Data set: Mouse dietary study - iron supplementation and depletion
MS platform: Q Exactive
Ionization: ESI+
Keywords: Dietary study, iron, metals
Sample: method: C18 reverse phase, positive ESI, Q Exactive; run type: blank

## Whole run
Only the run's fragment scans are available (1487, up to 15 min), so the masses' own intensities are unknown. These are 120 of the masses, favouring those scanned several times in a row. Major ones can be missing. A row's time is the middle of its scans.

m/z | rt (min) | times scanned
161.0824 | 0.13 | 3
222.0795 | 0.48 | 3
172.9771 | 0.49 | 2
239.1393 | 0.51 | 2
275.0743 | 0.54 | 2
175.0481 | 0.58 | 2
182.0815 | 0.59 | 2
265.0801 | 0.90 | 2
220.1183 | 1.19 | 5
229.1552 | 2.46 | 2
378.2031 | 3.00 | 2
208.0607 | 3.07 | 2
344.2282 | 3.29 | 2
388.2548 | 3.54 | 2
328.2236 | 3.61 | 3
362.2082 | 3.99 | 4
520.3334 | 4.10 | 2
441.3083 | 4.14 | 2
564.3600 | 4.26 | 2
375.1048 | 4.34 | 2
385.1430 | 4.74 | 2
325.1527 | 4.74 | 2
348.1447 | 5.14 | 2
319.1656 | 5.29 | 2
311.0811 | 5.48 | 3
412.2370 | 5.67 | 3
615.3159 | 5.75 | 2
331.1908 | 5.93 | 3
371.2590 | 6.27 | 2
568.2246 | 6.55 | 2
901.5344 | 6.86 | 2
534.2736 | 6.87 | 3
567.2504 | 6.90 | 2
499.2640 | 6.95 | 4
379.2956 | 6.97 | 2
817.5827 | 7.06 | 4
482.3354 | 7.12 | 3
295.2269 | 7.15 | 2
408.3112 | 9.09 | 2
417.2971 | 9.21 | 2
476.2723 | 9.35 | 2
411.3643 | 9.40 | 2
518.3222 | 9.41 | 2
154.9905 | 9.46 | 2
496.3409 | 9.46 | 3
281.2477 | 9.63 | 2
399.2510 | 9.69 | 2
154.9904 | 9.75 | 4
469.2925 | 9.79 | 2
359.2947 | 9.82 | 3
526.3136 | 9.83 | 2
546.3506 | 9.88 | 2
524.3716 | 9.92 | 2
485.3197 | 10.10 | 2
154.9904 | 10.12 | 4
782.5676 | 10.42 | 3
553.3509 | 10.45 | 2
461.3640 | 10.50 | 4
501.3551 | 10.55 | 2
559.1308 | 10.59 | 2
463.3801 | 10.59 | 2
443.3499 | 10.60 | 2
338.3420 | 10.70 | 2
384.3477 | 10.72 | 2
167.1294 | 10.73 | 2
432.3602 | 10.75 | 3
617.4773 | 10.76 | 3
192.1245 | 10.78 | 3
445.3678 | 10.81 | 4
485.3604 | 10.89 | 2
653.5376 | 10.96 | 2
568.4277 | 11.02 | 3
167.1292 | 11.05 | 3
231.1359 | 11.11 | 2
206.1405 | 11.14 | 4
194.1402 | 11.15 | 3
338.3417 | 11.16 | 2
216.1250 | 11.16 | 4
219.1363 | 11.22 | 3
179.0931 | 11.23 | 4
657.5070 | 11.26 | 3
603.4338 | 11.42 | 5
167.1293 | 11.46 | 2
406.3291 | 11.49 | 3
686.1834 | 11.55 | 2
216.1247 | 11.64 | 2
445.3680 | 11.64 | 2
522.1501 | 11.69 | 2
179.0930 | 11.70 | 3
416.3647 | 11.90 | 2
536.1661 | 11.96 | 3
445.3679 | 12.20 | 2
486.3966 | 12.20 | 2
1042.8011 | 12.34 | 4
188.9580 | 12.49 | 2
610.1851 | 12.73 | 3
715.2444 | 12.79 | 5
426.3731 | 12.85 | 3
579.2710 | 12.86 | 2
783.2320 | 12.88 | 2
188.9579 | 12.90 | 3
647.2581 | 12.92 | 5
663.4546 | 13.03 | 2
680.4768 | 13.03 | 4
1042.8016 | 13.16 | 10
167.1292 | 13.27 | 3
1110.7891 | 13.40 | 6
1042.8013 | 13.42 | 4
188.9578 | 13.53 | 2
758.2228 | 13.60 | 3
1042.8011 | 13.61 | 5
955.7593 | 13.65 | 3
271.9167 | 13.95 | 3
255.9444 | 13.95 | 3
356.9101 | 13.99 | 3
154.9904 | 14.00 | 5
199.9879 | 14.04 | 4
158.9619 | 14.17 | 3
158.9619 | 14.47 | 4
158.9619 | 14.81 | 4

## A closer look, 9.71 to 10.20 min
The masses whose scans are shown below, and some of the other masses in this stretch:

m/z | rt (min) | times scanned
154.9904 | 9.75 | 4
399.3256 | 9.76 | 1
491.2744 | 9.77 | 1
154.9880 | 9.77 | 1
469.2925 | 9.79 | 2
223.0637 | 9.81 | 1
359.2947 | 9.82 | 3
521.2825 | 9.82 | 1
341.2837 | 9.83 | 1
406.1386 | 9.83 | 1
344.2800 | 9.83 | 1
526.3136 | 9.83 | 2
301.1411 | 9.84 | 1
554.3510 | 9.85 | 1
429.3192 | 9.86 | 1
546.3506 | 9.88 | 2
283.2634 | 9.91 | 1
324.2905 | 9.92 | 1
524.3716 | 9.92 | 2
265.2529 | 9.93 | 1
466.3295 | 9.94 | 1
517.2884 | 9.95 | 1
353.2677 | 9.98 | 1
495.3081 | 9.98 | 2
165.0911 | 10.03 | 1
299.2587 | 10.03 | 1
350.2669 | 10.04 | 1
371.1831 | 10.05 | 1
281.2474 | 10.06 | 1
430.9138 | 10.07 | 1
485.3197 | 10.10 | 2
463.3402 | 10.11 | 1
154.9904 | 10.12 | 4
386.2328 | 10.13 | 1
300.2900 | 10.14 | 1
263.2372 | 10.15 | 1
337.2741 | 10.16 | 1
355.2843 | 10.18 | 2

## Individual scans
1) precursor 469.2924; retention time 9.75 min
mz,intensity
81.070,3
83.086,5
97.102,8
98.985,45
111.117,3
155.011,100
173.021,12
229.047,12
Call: Lipid LPG O-16:1 (C22H45O8P, [M+H]+); chains and positions are not fixed. (p = 0.92).
Fragment ions: 229.047 = C6H14O7P+ | 173.021 = C3H10O6P+ | 155.011 = C3H8O5P+ | 98.985 = H4O4P+ | 97.102 = C7H13+ | 83.086 = C6H11+

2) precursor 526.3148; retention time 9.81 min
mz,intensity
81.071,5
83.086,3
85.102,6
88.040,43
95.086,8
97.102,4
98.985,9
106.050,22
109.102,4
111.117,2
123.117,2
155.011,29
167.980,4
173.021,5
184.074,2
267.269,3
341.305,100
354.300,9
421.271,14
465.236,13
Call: Tentative: LPS 18:0 (C24H48NO9P, [M+H]+).
Fragment ions: 421.271 = C21H42O6P+ (C3H7NO3 lost) | 354.300 = C21H40NO3+ (C3H9O6P lost) | 341.305 = C21H41O3+ (C3H8NO6P lost) | 267.269 = C18H35O+ | 184.074 = C5H15NO4P+ | 173.021 = C3H10O6P+ | 155.011 = C3H8O5P+ | 123.117 = C9H15+ | 109.102 = C8H13+ | 106.050 = C3H8NO3+ | 98.985 = H4O4P+ | 97.102 = C7H13+ | 95.086 = C7H11+

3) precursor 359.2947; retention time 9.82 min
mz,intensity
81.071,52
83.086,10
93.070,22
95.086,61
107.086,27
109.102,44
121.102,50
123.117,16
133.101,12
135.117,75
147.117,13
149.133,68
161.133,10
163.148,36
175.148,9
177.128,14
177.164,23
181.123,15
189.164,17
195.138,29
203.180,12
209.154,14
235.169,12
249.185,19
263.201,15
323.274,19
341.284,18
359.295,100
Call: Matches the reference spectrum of Lithocholic acid. Formula C24H40O3, ion [M+H-H2O]+, structure CC(CCC(=O)O)C1CCC2C3CCC4CC(O)CCC4(C)C3CCC12C.
Fragment ions: 359.295 = C24H39O2+ precursor | 341.284 = C24H37O+ (H2O lost) | 323.274 = C24H35+ (2 H2O lost) | 263.201 = C17H27O2+ (C7H12 lost) | 249.185 = C16H25O2+ (C8H14 lost) | 235.169 = C15H23O2+ (C9H16 lost) | 209.154 = C13H21O2+ (C11H18 lost) | 203.180 = C15H23+ (C9H16O2 lost) | 195.138 = C12H19O2+ (C12H20 lost) | 189.164 = C14H21+ (C10H18O2 lost) | 181.123 = C11H17O2+ (C13H22 lost) | 177.164 = C13H21+ (C11H18O2 lost) | 177.128 = C12H17O+ (C12H22O lost) | 175.148 = C13H19+ (C11H20O2 lost) | 163.148 = C12H19+ (C12H20O2 lost) | 161.133 = C12H17+ (C12H22O2 lost) | 149.133 = C11H17+ | 147.117 = C11H15+ | 135.117 = C10H15+ | 133.101 = C10H13+ | 123.117 = C9H15+ | 121.102 = C9H13+ | 109.102 = C8H13+ | 107.086 = C8H11+ | 95.086 = C7H11+ | 93.070 = C7H9+ | 83.086 = C6H11+ | 81.071 = C6H9+

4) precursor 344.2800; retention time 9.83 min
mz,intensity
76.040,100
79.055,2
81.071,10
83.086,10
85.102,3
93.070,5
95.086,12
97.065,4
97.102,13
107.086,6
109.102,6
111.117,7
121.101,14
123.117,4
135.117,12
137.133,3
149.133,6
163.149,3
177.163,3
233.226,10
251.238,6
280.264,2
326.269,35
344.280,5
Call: The ion is C19H38NO4+. (p = 1.00). Class: Carboxylic acids and derivatives.
Fragment ions: 344.280 = C19H38NO4+ precursor | 326.269 = C19H36NO3+ (H2O lost) | 251.238 = C17H31O+ (C2H7NO3 lost) | 233.226 = C17H29+ | 149.133 = C11H17+ | 135.117 = C10H15+ | 123.117 = C9H15+ | 121.101 = C9H13+ | 111.117 = C8H15+ | 109.102 = C8H13+ | 107.086 = C8H11+ | 97.102 = C7H13+ | 95.086 = C7H11+ | 93.070 = C7H9+ | 83.086 = C6H11+ | 81.071 = C6H9+ | 76.040 = C2H6NO2+

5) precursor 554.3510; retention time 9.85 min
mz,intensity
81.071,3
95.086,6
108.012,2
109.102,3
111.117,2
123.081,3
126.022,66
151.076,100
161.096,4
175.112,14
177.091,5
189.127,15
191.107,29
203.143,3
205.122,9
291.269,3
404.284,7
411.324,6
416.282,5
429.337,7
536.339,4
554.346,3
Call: Ion C30H52NO6S+, likely [M+H]+ of C30H51NO6S; structure open. (p = 0.95). Class: Prenol lipids.
Fragment ions: 429.337 = C28H45O3+ (C2H7NO3S lost) | 416.282 = C25H38NO4+ | 404.284 = C21H42NO4S+ (C9H10O2 lost) | 191.107 = C12H15O2+ | 189.127 = C13H17O+ | 177.091 = C11H13O2+ | 175.112 = C12H15O+ | 161.096 = C11H13O+ | 151.076 = C9H11O2+ | 126.022 = C2H8NO3S+ | 95.086 = C7H11+
Chance of each structure for C30H51NO6S [M+H]+: Cc1c(O)cc2c(c1C)OC(C)(CCCC(C)CCCC(C)CCCC(C)C(=O)NCCS(=O)(=O)O)CC2 (in silico), p=20% | none of these, p=80%

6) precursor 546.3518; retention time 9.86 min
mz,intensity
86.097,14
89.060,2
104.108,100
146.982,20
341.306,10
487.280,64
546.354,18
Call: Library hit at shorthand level: LPC 18:0 | C26H54NO7P | [M+Na]+. Branching and the place of the chain on the backbone are not determined.
Fragment ions: 546.354 = C26H54NNaO7P+ precursor | 487.280 = C23H45NaO7P+ (C3H9N lost) | 341.306 = C21H41O3+ | 146.982 = C2H5NaO4P+ | 104.108 = C5H14NO+ | 86.097 = C5H12N+

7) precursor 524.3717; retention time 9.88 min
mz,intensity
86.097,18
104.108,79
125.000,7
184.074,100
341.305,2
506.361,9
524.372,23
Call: LPC 18:0, C26H54NO7P, [M+H]+; lysophosphatidylcholine by its class-specific fragments. The spectrum gives chain length, not branching or attachment site.
Fragment ions: 524.372 = C26H55NO7P+ precursor | 506.361 = C26H53NO6P+ (H2O lost) | 184.074 = C5H15NO4P+ | 125.000 = C2H6O4P+ | 104.108 = C5H14NO+ | 86.097 = C5H12N+

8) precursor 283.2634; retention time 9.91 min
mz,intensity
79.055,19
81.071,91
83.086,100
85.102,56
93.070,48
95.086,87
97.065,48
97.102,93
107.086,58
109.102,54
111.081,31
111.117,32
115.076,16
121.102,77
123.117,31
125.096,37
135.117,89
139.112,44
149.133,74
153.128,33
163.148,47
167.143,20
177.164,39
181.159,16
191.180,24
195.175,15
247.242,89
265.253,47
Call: The ion is C18H35O2+. (p = 1.00).
Fragment ions: 265.253 = C18H33O+ (H2O lost) | 247.242 = C18H31+ (2 H2O lost) | 195.175 = C13H23O+ (C5H12O lost) | 181.159 = C12H21O+ (C6H14O lost) | 167.143 = C11H19O+ (C7H16O lost) | 153.128 = C10H17O+ (C8H18O lost) | 149.133 = C11H17+ | 139.112 = C9H15O+ (C9H20O lost) | 135.117 = C10H15+ | 125.096 = C8H13O+ (C10H22O lost) | 123.117 = C9H15+ (C9H20O2 lost) | 121.102 = C9H13+ | 115.076 = C6H11O2+ (C12H24 lost) | 111.117 = C8H15+ (C10H20O2 lost) | 111.081 = C7H11O+ (C11H24O lost) | 109.102 = C8H13+ (C10H22O2 lost) | 107.086 = C8H11+ | 97.102 = C7H13+ (C11H22O2 lost) | 97.065 = C6H9O+ (C12H26O lost) | 95.086 = C7H11+ (C11H24O2 lost) | 93.070 = C7H9+ | 85.102 = C6H13+ (C12H22O2 lost) | 83.086 = C6H11+ | 81.071 = C6H9+ | 79.055 = C6H7+

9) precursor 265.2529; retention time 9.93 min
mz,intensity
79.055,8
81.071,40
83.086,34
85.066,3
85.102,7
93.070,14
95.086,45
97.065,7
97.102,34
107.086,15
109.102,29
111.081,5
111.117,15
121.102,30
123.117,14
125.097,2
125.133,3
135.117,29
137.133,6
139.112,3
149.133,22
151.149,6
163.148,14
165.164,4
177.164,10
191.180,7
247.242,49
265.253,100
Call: The ion is C18H33O+. (p = 1.00). Class: Fatty Acyls.
Fragment ions: 265.253 = C18H33O+ precursor | 247.242 = C18H31+ (H2O lost) | 191.180 = C14H23+ (C4H10O lost) | 177.164 = C13H21+ (C5H12O lost) | 165.164 = C12H21+ (C6H12O lost) | 163.148 = C12H19+ (C6H14O lost) | 151.149 = C11H19+ (C7H14O lost) | 149.133 = C11H17+ (C7H16O lost) | 139.112 = C9H15O+ (C9H18 lost) | 137.133 = C10H17+ (C8H16O lost) | 135.117 = C10H15+ (C8H18O lost) | 125.133 = C9H17+ (C9H16O lost) | 125.097 = C8H13O+ (C10H20 lost) | 123.117 = C9H15+ (C9H18O lost) | 121.102 = C9H13+ (C9H20O lost) | 111.117 = C8H15+ (C10H18O lost) | 111.081 = C7H11O+ (C11H22 lost) | 109.102 = C8H13+ (C10H20O lost) | 107.086 = C8H11+ (C10H22O lost) | 97.102 = C7H13+ (C11H20O lost) | 97.065 = C6H9O+ (C12H24 lost) | 95.086 = C7H11+ (C11H22O lost) | 93.070 = C7H9+ (C11H24O lost) | 85.102 = C6H13+ (C12H20O lost) | 85.066 = C5H9O+ (C13H24 lost) | 83.086 = C6H11+ (C12H22O lost) | 81.071 = C6H9+ (C12H24O lost) | 79.055 = C6H7+ (C12H26O lost)

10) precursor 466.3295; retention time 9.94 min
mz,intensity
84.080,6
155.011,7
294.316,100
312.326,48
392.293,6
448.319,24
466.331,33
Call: Ion C23H49NO6P+, likely [M+H]+ of C23H48NO6P; structure open. (p = 0.97).
Fragment ions: 466.331 = C23H49NO6P+ precursor | 448.319 = C23H47NO5P+ (H2O lost) | 392.293 = C20H43NO4P+ (C3H6O2 lost) | 312.326 = C20H42NO+ (C3H7O5P lost) | 294.316 = C20H40N+ (C3H9O6P lost) | 155.011 = C3H8O5P+ | 84.080 = C5H10N+

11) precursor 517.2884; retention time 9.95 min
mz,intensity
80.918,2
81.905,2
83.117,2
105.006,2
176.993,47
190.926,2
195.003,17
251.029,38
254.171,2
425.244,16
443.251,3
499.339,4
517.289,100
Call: A weak lead: LPG O-18:2, C24H47O8P, [M+Na]+. (p = 0.66).
Fragment ions: 517.289 = C24H47NaO8P+ precursor | 425.244 = C21H39NaO5P+ (C3H8O3 lost) | 251.029 = C6H13NaO7P+ | 195.003 = C3H9NaO6P+ | 176.993 = C3H7NaO5P+

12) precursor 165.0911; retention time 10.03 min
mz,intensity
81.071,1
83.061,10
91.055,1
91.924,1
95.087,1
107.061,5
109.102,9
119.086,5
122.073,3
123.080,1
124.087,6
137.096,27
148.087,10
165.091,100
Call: Tentatively Duroquinone, CC1=C(C)C(=O)C(C)=C(C)C1=O (C10H12O2, [M+H]+). (p = 0.61).
Fragment ions: 165.091 = C10H13O2+ precursor | 137.096 = C9H13O+ (CO lost) | 123.080 = C8H11O+ (C2H2O lost) | 122.073 = C8H10O+• | 119.086 = C9H11+ (CH2O2 lost) | 109.102 = C8H13+ (C2O2 lost) | 81.071 = C6H9+ (C4H4O2 lost)
Chance of each structure for C10H12O2 [M+H]+: Duroquinone, CC1=C(C)C(=O)C(C)=C(C)C1=O, p=61% | CC1=C2CCC(C)C=C2OC1=O, p=4% | none of these, p=35%

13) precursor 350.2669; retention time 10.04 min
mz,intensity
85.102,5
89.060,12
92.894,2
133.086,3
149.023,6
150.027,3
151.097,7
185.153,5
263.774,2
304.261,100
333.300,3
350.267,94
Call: Neutral losses: CH2O2 to 304.261. Low-mass fragments fit 151.097 C6H15O4+, 89.060 C4H9O2+. Tentative formulas, best first: C19H37NNaO3+ 0.13. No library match.

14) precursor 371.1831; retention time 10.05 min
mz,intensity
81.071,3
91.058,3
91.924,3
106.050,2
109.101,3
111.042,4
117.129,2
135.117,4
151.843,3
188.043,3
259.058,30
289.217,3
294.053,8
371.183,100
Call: Ion C20H28NaO5+, likely [M+Na]+ of C20H28O5; structure open. (p = 0.71).
Fragment ions: 371.183 = C20H28NaO5+ precursor | 259.058 = C12H12NaO5+ (C8H16 lost) | 135.117 = C10H15+ | 111.042 = C4H8NaO2+ | 109.101 = C8H13+ | 81.071 = C6H9+

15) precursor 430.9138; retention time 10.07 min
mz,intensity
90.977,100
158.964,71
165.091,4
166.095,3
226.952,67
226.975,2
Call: Reads as salt cluster ion. (p = 0.84)

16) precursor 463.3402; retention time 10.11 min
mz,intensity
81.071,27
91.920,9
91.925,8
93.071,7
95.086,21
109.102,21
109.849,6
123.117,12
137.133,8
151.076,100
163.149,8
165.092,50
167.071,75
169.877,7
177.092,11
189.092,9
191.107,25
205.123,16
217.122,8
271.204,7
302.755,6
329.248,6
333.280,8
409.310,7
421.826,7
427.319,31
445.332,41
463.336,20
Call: The ion is C28H47O5+. (p = 0.98).
Fragment ions: 445.332 = C28H45O4+ (H2O lost) | 409.310 = C28H41O2+ (3 H2O lost) | 333.280 = C22H37O2+ (C6H10O3 lost) | 329.248 = C22H33O2+ (C6H14O3 lost) | 217.122 = C14H17O2+ | 205.123 = C13H17O2+ | 191.107 = C12H15O2+ | 189.092 = C12H13O2+ | 177.092 = C11H13O2+ | 167.071 = C9H11O3+ | 165.092 = C10H13O2+ | 163.149 = C12H19+ | 151.076 = C9H11O2+ | 137.133 = C10H17+ | 123.117 = C9H15+ | 109.102 = C8H13+ | 95.086 = C7H11+ | 93.071 = C7H9+ | 81.071 = C6H9+

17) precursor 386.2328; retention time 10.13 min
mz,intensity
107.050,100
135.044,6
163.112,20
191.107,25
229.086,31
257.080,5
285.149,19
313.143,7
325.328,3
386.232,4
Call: The ion is C23H32NO4+. (p = 0.99).
Fragment ions: 386.232 = C23H32NO4+ precursor | 285.149 = C18H21O3+ (C5H11NO lost) | 229.086 = C14H13O3+ (C9H19NO lost) | 191.107 = C12H15O2+ (C11H17NO2 lost) | 163.112 = C11H15O+ | 135.044 = C8H7O2+ | 107.050 = C7H7O+

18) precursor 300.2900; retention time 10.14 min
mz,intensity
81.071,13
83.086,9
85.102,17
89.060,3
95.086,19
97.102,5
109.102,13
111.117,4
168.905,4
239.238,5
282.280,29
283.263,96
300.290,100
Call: [M+H]+ of C18H37NO2; probably Palmitoylethanolamide, CCCCCCCCCCCCCCCC(=O)NCCO or a near isomer. (p = 0.76). Class: Organonitrogen compounds.
Fragment ions: 300.290 = C18H38NO2+ precursor | 283.263 = C18H35O2+ (NH3 lost) | 282.280 = C18H36NO+ (H2O lost) | 239.238 = C16H31O+ (C2H7NO lost) | 109.102 = C8H13+ | 97.102 = C7H13+ | 95.086 = C7H11+ | 85.102 = C6H13+ | 83.086 = C6H11+ | 81.071 = C6H9+

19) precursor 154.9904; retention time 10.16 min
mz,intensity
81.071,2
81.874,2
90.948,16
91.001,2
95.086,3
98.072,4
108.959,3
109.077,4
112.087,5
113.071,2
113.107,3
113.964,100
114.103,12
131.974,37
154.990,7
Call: Reads as inorganic or metal-containing ion. (p = 0.80)

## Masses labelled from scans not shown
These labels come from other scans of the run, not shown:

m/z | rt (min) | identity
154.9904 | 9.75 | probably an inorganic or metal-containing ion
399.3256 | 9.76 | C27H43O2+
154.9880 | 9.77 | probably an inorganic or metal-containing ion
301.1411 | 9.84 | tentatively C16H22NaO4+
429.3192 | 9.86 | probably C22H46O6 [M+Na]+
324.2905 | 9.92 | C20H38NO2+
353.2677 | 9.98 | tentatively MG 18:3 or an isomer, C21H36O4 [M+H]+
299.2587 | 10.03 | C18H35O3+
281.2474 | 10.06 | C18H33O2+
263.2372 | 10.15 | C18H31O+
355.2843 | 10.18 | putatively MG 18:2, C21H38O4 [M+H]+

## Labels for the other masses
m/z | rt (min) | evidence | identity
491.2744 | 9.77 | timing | probably [M+Na]+ of the molecule that gives 469.2925 (LPG O-16:1)
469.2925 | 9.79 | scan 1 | LPG O-16:1, C22H45O8P [M+H]+
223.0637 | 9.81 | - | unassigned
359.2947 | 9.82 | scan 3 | putatively Lithocholic acid, C24H40O3 [M+H-H2O]+
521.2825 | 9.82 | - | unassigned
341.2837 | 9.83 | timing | probably [M+H-2H2O]+ of the molecule that gives 359.2947 (putatively Lithocholic acid)
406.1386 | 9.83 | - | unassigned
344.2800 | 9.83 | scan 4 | C19H38NO4+
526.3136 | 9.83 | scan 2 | tentatively LPS 18:0 or an isomer, C24H48NO9P [M+H]+
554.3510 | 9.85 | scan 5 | probably C30H51NO6S [M+H]+
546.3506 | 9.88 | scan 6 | putatively LPC 18:0, C26H54NO7P [M+Na]+
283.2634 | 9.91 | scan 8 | C18H35O2+
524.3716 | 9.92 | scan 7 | LPC 18:0, C26H54NO7P [M+H]+
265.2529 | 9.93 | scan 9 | C18H33O+
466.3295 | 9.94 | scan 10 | probably C23H48NO6P [M+H]+
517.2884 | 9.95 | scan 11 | tentatively LPG O-18:2, C24H47O8P [M+Na]+
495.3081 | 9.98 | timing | probably [M+H]+ of the molecule that gives 517.2884 (tentatively LPG O-18:2)
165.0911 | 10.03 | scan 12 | tentatively Duroquinone, C10H12O2 [M+H]+
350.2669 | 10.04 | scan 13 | unassigned
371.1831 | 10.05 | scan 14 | probably C20H28O5 [M+Na]+
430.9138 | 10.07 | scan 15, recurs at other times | probably a salt cluster ion (perhaps background, or a peak's tail)
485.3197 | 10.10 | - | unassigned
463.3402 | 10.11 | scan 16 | C28H47O5+
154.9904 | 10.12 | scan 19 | probably an inorganic or metal-containing ion
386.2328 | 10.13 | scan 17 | C23H32NO4+
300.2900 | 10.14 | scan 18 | likely Palmitoylethanolamide or an isomer, C18H37NO2 [M+H]+
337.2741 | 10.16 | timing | probably [M+H-H2O]+ of the molecule that gives 355.2843 (putatively MG 18:2)

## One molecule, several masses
- At 9.79 min, 2 masses probably come from one molecule, LPG O-16:1 (C22H45O8P): 469.2925 [M+H]+ and 491.2744 [M+Na]+.
- At 9.82 min, 2 masses probably come from one molecule, putatively Lithocholic acid (C24H40O3): 359.2947 [M+H-H2O]+ and 341.2837 [M+H-2H2O]+.
- At 9.95 min, 2 masses probably come from one molecule, tentatively LPG O-18:2 (C24H47O8P): 517.2884 [M+Na]+ and 495.3081 [M+H]+.
- At 10.18 min, 2 masses probably come from one molecule, putatively MG 18:2 (C21H38O4): 355.2843 [M+H]+ and 337.2741 [M+H-H2O]+.